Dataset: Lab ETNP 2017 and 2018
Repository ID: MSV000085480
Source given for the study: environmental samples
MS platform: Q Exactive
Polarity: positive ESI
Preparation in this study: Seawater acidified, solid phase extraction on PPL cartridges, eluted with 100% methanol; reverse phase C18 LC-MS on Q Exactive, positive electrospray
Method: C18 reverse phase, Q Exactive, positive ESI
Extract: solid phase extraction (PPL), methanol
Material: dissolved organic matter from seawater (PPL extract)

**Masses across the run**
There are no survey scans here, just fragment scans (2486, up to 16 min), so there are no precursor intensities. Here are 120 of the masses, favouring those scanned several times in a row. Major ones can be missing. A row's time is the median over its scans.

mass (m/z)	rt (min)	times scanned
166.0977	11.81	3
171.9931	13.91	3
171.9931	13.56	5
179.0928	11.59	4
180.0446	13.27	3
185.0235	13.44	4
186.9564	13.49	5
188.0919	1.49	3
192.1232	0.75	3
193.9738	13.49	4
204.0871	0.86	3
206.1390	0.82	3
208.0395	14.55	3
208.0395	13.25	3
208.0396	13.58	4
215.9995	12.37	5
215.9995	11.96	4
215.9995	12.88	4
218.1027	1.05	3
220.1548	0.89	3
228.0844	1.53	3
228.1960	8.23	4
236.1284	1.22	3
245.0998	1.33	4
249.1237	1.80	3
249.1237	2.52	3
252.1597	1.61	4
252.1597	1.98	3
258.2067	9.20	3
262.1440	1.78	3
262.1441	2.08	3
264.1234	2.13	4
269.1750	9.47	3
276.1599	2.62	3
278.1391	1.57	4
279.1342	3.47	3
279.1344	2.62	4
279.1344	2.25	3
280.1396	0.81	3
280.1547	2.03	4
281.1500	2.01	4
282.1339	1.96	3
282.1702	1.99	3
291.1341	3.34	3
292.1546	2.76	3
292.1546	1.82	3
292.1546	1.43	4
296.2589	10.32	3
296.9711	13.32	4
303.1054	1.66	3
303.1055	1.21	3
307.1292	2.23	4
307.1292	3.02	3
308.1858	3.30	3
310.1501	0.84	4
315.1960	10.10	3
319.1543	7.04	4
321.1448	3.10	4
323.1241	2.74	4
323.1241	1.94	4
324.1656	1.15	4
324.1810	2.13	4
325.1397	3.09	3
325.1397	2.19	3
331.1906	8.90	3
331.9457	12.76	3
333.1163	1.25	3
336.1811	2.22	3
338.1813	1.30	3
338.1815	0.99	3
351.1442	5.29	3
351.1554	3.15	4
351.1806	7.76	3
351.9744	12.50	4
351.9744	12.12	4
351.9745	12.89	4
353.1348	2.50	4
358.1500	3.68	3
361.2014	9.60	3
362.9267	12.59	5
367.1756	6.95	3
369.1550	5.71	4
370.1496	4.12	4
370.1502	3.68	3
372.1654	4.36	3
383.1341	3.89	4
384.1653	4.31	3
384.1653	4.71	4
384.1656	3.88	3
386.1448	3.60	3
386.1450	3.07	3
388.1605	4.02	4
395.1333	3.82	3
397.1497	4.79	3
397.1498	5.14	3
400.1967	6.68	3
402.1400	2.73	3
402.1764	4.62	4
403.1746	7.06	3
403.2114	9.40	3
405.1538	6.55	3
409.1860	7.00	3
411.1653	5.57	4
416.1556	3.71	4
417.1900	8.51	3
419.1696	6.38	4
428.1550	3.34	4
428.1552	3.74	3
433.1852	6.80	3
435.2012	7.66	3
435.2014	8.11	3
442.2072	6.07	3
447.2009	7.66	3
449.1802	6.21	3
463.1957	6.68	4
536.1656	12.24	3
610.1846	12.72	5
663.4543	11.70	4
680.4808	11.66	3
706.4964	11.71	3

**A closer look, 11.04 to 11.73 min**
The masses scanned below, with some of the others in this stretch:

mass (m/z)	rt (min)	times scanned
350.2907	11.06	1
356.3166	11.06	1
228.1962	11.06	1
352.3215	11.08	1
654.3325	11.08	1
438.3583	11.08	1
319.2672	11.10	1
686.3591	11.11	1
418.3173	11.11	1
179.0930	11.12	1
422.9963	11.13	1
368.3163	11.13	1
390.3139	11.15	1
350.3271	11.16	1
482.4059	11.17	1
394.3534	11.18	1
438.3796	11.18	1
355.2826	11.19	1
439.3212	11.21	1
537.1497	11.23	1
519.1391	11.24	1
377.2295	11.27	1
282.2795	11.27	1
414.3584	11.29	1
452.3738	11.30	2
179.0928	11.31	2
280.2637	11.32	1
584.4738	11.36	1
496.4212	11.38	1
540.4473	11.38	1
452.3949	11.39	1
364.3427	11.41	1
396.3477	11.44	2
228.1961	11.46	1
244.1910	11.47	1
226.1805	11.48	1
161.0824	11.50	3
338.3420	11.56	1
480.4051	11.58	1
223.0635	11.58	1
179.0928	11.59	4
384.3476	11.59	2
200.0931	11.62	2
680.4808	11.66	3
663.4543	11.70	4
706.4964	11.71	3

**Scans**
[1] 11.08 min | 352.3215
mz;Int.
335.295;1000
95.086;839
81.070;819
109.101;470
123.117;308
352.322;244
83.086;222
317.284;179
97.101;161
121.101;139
A weak lead: FA 22:3, C22H38O2, [M+NH4]+. (p = 0.55).
Assigned peaks: 352.322 = precursor | 335.295 = C22H39O2+ | 317.284 = C22H37O+ | 123.117 = C9H15+ | 121.101 = C9H13+ | 109.101 = C8H13+ | 97.101 = C7H13+ | 95.086 = C7H11+ | 83.086 = C6H11+ | 81.070 = C6H9+

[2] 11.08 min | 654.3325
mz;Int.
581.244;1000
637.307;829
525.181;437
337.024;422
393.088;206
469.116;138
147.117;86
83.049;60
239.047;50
[M+NH4]+ of C33H50O8P2; best candidate, uncertain: CC(C)(C)c1ccc(OP2(=O)OCC3(CO2)COP(=O)(Oc2ccc(C(C)(C)C)cc2C(C)(C)C)OC3)c(C(C)(C)C)c1. (p = 0.66).
Assigned peaks: 637.307 = C33H51O8P2+ | 581.244 = C29H43O8P2+ | 525.181 = C25H35O8P2+ | 393.088 = C15H23O8P2+ | 337.024 = C11H15O8P2+ | 239.047 = C11H12O4P+ | 147.117 = C11H15+ | 83.049 = C5H7O+
Possible structures for C33H50O8P2 [M+NH4]+ (probability): 0.66 CC(C)(C)c1ccc(OP2(=O)OCC3(CO2)COP(=O)(Oc2ccc(C(C)(C)C)cc2C(C)(C)C)OC3)c(C(C)(C)C)c1 | 0.34 something else

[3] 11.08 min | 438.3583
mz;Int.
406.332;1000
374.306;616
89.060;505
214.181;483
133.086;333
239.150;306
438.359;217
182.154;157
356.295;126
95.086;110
C26H48NO4+; most likely C26H47NO4 as [M+H]+. No structure assigned. (p = 0.85).
Assigned peaks: 438.359 = precursor | 406.332 = C25H44NO3+ | 374.306 = C24H40NO2+ | 356.295 = C24H38NO+ | 214.181 = C12H24NO2+ | 182.154 = C11H20NO+ | 95.086 = C7H11+

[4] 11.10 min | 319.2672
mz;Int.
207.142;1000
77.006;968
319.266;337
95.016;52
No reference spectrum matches. Tentative formulas, best first: C18H39O2S+, score 0.12.

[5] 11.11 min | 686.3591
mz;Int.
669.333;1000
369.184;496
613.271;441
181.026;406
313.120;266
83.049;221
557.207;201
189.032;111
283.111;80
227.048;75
C34H58NO9P2+; most likely C34H54O9P2 as [M+NH4]+. No structure assigned. (p = 0.78).
Assigned peaks: 669.333 = C34H55O9P2+ | 613.271 = C30H47O9P2+ | 557.207 = C26H39O9P2+ | 369.184 = C19H30O5P+ | 313.120 = C15H22O5P+ | 283.111 = C14H20O4P+ | 227.048 = C10H12O4P+ | 189.032 = C7H10O4P+ | 181.026 = C5H10O5P+ | 83.049 = C5H7O+

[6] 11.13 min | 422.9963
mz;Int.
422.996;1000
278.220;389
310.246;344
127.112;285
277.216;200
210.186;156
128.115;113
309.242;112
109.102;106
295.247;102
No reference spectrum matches. Formula: undetermined. Fragments with one fitting formula: 127.112 C8H15O+, 109.102 C8H13+.

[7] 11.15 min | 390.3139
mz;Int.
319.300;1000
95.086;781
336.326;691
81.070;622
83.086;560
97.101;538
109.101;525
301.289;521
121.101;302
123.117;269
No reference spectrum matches. Formula: undetermined. Fragments with one fitting formula: 123.117 C9H15+, 121.101 C9H13+, 109.101 C8H13+, 97.101 C7H13+, 95.086 C7H11+, 83.086 C6H11+, 81.070 C6H9+.

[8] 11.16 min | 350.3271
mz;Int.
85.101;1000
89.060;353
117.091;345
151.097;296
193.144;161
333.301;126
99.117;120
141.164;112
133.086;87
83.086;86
C19H44NO4+; most likely C19H40O4 as [M+NH4]+. No structure assigned. (p = 0.87).
Assigned peaks: 333.301 = C19H41O4+ | 193.144 = C9H21O4+ | 151.097 = C6H15O4+ | 141.164 = C10H21+ | 117.091 = C6H13O2+ | 99.117 = C7H15+ | 85.101 = C6H13+ | 83.086 = C6H11+
Possible structures for C19H40O4 [M+NH4]+ (probability): 0.46 2-[2-(2-tridecoxyethoxy)ethoxy]ethanol, CCCCCCCCCCCCCOCCOCCOCCO | 0.05 2-[2-[2-(11-methyldodecoxy)ethoxy]ethoxy]ethanol, CC(C)CCCCCCCCCCOCCOCCOCCO | 0.03 CCCCCCCCCCCCOCCCOCCOCCO (in silico) | 0.46 something else

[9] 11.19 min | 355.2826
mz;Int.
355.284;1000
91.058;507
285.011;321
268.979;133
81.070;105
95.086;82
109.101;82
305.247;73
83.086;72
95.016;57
Comes out with scan 8, and the two masses fit one molecule, C19H40O4, as [M+NH4]+ there and [M+Na]+ here. That would make the ion C19H40NaO4+.

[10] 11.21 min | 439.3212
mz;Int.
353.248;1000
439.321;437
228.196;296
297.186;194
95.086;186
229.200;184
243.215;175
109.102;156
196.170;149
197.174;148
Best ion formula, uncertain: C29H43O3+. (p = 0.56).
Assigned peaks: 439.321 = precursor | 353.248 = C24H33O2+ | 297.186 = C20H25O2+ | 109.102 = C8H13+ | 95.086 = C7H11+

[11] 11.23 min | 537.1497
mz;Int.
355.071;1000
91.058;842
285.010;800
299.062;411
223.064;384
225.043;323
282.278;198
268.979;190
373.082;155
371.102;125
Reads as siloxane background ion. (p = 0.95)

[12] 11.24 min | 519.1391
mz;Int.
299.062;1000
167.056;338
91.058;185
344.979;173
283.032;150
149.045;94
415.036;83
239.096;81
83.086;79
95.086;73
Reads as siloxane background ion. (p = 0.95)

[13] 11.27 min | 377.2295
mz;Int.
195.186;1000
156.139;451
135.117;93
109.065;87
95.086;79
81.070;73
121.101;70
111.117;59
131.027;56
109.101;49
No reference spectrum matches. Tentative formulas, best first: C17H33N2O7+, score 0.30; C18H37N2O2S2+, score 0.11. Fragments with one fitting formula: 156.139 C9H18NO+, 135.117 C10H15+, 121.101 C9H13+, 111.117 C8H15+, 109.065 C7H9O+, 95.086 C7H11+, 81.070 C6H9+.

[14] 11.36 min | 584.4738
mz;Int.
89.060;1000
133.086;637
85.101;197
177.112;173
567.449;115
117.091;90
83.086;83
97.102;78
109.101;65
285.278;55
Tentatively CCCCCCCCCCCCCCOCCOCCOCCOCCOCCOCCOCCOCCO or a related isomer (C30H62O9, [M+NH4]+). (p = 0.65).
Assigned peaks: 567.449 = C30H63O9+ | 285.278 = C18H37O2+ | 177.112 = C8H17O4+ | 133.086 = C6H13O3+ | 117.091 = C6H13O2+ | 109.101 = C8H13+ | 97.102 = C7H13+ | 89.060 = C4H9O2+ | 85.101 = C6H13+ | 83.086 = C6H11+

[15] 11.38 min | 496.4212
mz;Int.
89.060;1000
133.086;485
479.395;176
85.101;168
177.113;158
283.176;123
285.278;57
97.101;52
Tentatively 3,6,9,12,15,18-Hexaoxadotriacontan-1-ol, CCCCCCCCCCCCCCOCCOCCOCCOCCOCCOCCO or a related isomer (C26H54O7, [M+NH4]+). (p = 0.59). Likely class: Organooxygen compounds.
Assigned peaks: 479.395 = C26H55O7+ | 283.176 = C12H27O7+ | 97.101 = C7H13+ | 85.101 = C6H13+

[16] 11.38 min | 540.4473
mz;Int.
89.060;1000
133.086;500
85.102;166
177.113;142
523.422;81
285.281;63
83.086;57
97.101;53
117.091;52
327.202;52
Tentatively CCCCCCCCCCCCCCOCCOCCOCCOCCOCCOCCOCCO or a related isomer (C28H58O8, [M+NH4]+). (p = 0.52). Likely class: Organooxygen compounds.
Assigned peaks: 523.422 = C28H59O8+ | 327.202 = C14H31O8+ | 285.281 = C18H37O2+ | 117.091 = C6H13O2+ | 97.101 = C7H13+ | 85.102 = C6H13+ | 83.086 = C6H11+

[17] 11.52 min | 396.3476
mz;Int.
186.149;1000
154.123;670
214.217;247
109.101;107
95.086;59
C24H46NO3+; most likely C24H45NO3 as [M+H]+. No structure assigned. (p = 0.75).
Assigned peaks: 214.217 = C13H28NO+ | 186.149 = C10H20NO2+ | 154.123 = C9H16NO+ | 109.101 = C8H13+ | 95.086 = C7H11+
Possible structures for C24H45NO3 [M+H]+ (probability): 0.09 CCCCCCCCCCCCCCC(=O)NCC1(CC(=O)O)CCCCC1 (in silico) | 0.03 CCCCCCCCCCCCCC(=O)NCC1(CC(=O)OC)CCCCC1 (in silico) | 0.88 something else

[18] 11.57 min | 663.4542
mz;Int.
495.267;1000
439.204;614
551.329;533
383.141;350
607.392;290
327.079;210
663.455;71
[M+H]+ of Tris(2,4-di-tert-butylphenyl)phosphate (C42H63O4P); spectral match. CC(C)(C)c1ccc(OP(=O)(Oc2ccc(C(C)(C)C)cc2C(C)(C)C)Oc2ccc(C(C)(C)C)cc2C(C)(C)C)c(C(C)(C)C)c1.
Assigned peaks: 663.455 = precursor | 607.392 = C38H56O4P+ | 551.329 = C34H48O4P+ | 495.267 = C30H40O4P+ | 439.204 = C26H32O4P+ | 383.141 = C22H24O4P+

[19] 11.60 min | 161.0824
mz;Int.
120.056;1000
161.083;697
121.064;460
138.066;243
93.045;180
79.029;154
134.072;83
Ion formula C8H9N4+; adduct and structure open. (p = 1.00).
Assigned peaks: 161.083 = precursor | 134.072 = C7H8N3+ | 121.064 = C6H7N3+• | 120.056 = C6H6N3+ | 93.045 = C5H5N2+ | 79.029 = C4H3N2+

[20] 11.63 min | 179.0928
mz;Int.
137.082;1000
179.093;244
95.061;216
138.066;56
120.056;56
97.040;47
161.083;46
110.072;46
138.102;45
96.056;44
Ion formula C8H11N4O+; adduct and structure open. (p = 1.00).
Assigned peaks: 179.093 = precursor | 161.083 = C8H9N4+ | 138.066 = C6H8N3O+ | 137.082 = C6H9N4+ | 120.056 = C6H6N3+ | 110.072 = C5H8N3+ | 97.040 = C4H5N2O+ | 96.056 = C4H6N3+ | 95.061 = C5H7N2+

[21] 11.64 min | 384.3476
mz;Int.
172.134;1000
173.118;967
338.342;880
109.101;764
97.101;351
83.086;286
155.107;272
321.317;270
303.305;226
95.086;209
Ion formula C23H46NO3+; adduct and structure open. (p = 0.99).
Assigned peaks: 338.342 = C22H44NO+ | 321.317 = C22H41O+ | 303.305 = C22H39+ | 173.118 = C9H17O3+ | 172.134 = C9H18NO2+ | 155.107 = C9H15O2+ | 109.101 = C8H13+ | 97.101 = C7H13+ | 95.086 = C7H11+ | 83.086 = C6H11+

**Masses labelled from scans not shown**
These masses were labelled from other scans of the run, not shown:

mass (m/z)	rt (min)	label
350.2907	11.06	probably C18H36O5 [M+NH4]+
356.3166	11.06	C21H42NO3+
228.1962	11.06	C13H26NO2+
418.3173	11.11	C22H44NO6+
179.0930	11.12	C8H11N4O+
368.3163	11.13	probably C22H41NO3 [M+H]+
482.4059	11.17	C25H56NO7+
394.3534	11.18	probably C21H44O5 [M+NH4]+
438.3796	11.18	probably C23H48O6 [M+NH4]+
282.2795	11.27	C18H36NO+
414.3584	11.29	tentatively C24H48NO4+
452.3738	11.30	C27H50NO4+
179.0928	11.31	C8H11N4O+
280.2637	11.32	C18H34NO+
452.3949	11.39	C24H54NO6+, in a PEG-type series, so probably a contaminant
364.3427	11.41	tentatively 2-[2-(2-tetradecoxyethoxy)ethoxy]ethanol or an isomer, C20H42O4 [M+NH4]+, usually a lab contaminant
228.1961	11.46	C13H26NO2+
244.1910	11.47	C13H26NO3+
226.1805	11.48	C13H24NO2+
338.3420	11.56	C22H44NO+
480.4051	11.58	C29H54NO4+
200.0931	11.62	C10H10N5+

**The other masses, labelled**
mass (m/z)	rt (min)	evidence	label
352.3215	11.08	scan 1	tentatively FA 22:3, C22H38O2 [M+NH4]+
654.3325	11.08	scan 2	tentatively CC(C)(C)c1ccc(OP2(=O)OCC3(CO2)COP(=O)(Oc2ccc(C(C)(C)C)cc2C(C)(C)C)OC3)c(C(C)(C)C)c1, C33H50O8P2 [M+NH4]+, usually a lab contaminant
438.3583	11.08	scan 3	probably C26H47NO4 [M+H]+
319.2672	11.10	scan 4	unassigned
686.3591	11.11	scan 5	probably C34H54O9P2 [M+NH4]+
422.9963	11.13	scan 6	unassigned
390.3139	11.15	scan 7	unassigned
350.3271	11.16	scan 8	probably C19H40O4 [M+NH4]+
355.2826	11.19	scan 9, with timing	probably [M+Na]+ of the molecule that gives 350.3271 (C19H40O4)
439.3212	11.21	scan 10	tentatively C29H43O3+
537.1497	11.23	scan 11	probably a siloxane background ion
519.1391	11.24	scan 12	probably a siloxane background ion
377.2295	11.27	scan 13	unassigned
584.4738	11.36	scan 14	tentatively CCCCCCCCCCCCCCOCCOCCOCCOCCOCCOCCOCCOCCO or an isomer, C30H62O9 [M+NH4]+, usually a lab contaminant
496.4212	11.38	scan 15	tentatively 3,6,9,12,15,18-Hexaoxadotriacontan-1-ol or an isomer, C26H54O7 [M+NH4]+, usually a lab contaminant
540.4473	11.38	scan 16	tentatively CCCCCCCCCCCCCCOCCOCCOCCOCCOCCOCCOCCO or an isomer, C28H58O8 [M+NH4]+, usually a lab contaminant
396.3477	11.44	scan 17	probably C24H45NO3 [M+H]+
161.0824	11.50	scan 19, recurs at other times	C8H9N4+ (perhaps background, or a peak's tail)
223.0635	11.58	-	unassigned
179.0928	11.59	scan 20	C8H11N4O+
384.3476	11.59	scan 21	C23H46NO3+
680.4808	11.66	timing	probably [M+NH4]+ of the molecule that gives 663.4543 (putatively Tris(2,4-di-tert-butylphenyl)phosphate), usually a lab contaminant
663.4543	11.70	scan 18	putatively Tris(2,4-di-tert-butylphenyl)phosphate, C42H63O4P [M+H]+, usually a lab contaminant
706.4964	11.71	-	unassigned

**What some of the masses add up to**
- At 11.16 min, 2 masses probably come from one molecule, C19H40O4: 350.3271 [M+NH4]+ and 355.2826 [M+Na]+.
- At 11.70 min, 2 masses probably come from one molecule, putatively Tris(2,4-di-tert-butylphenyl)phosphate (C42H63O4P), usually a lab contaminant: 663.4543 [M+H]+ and 680.4808 [M+NH4]+.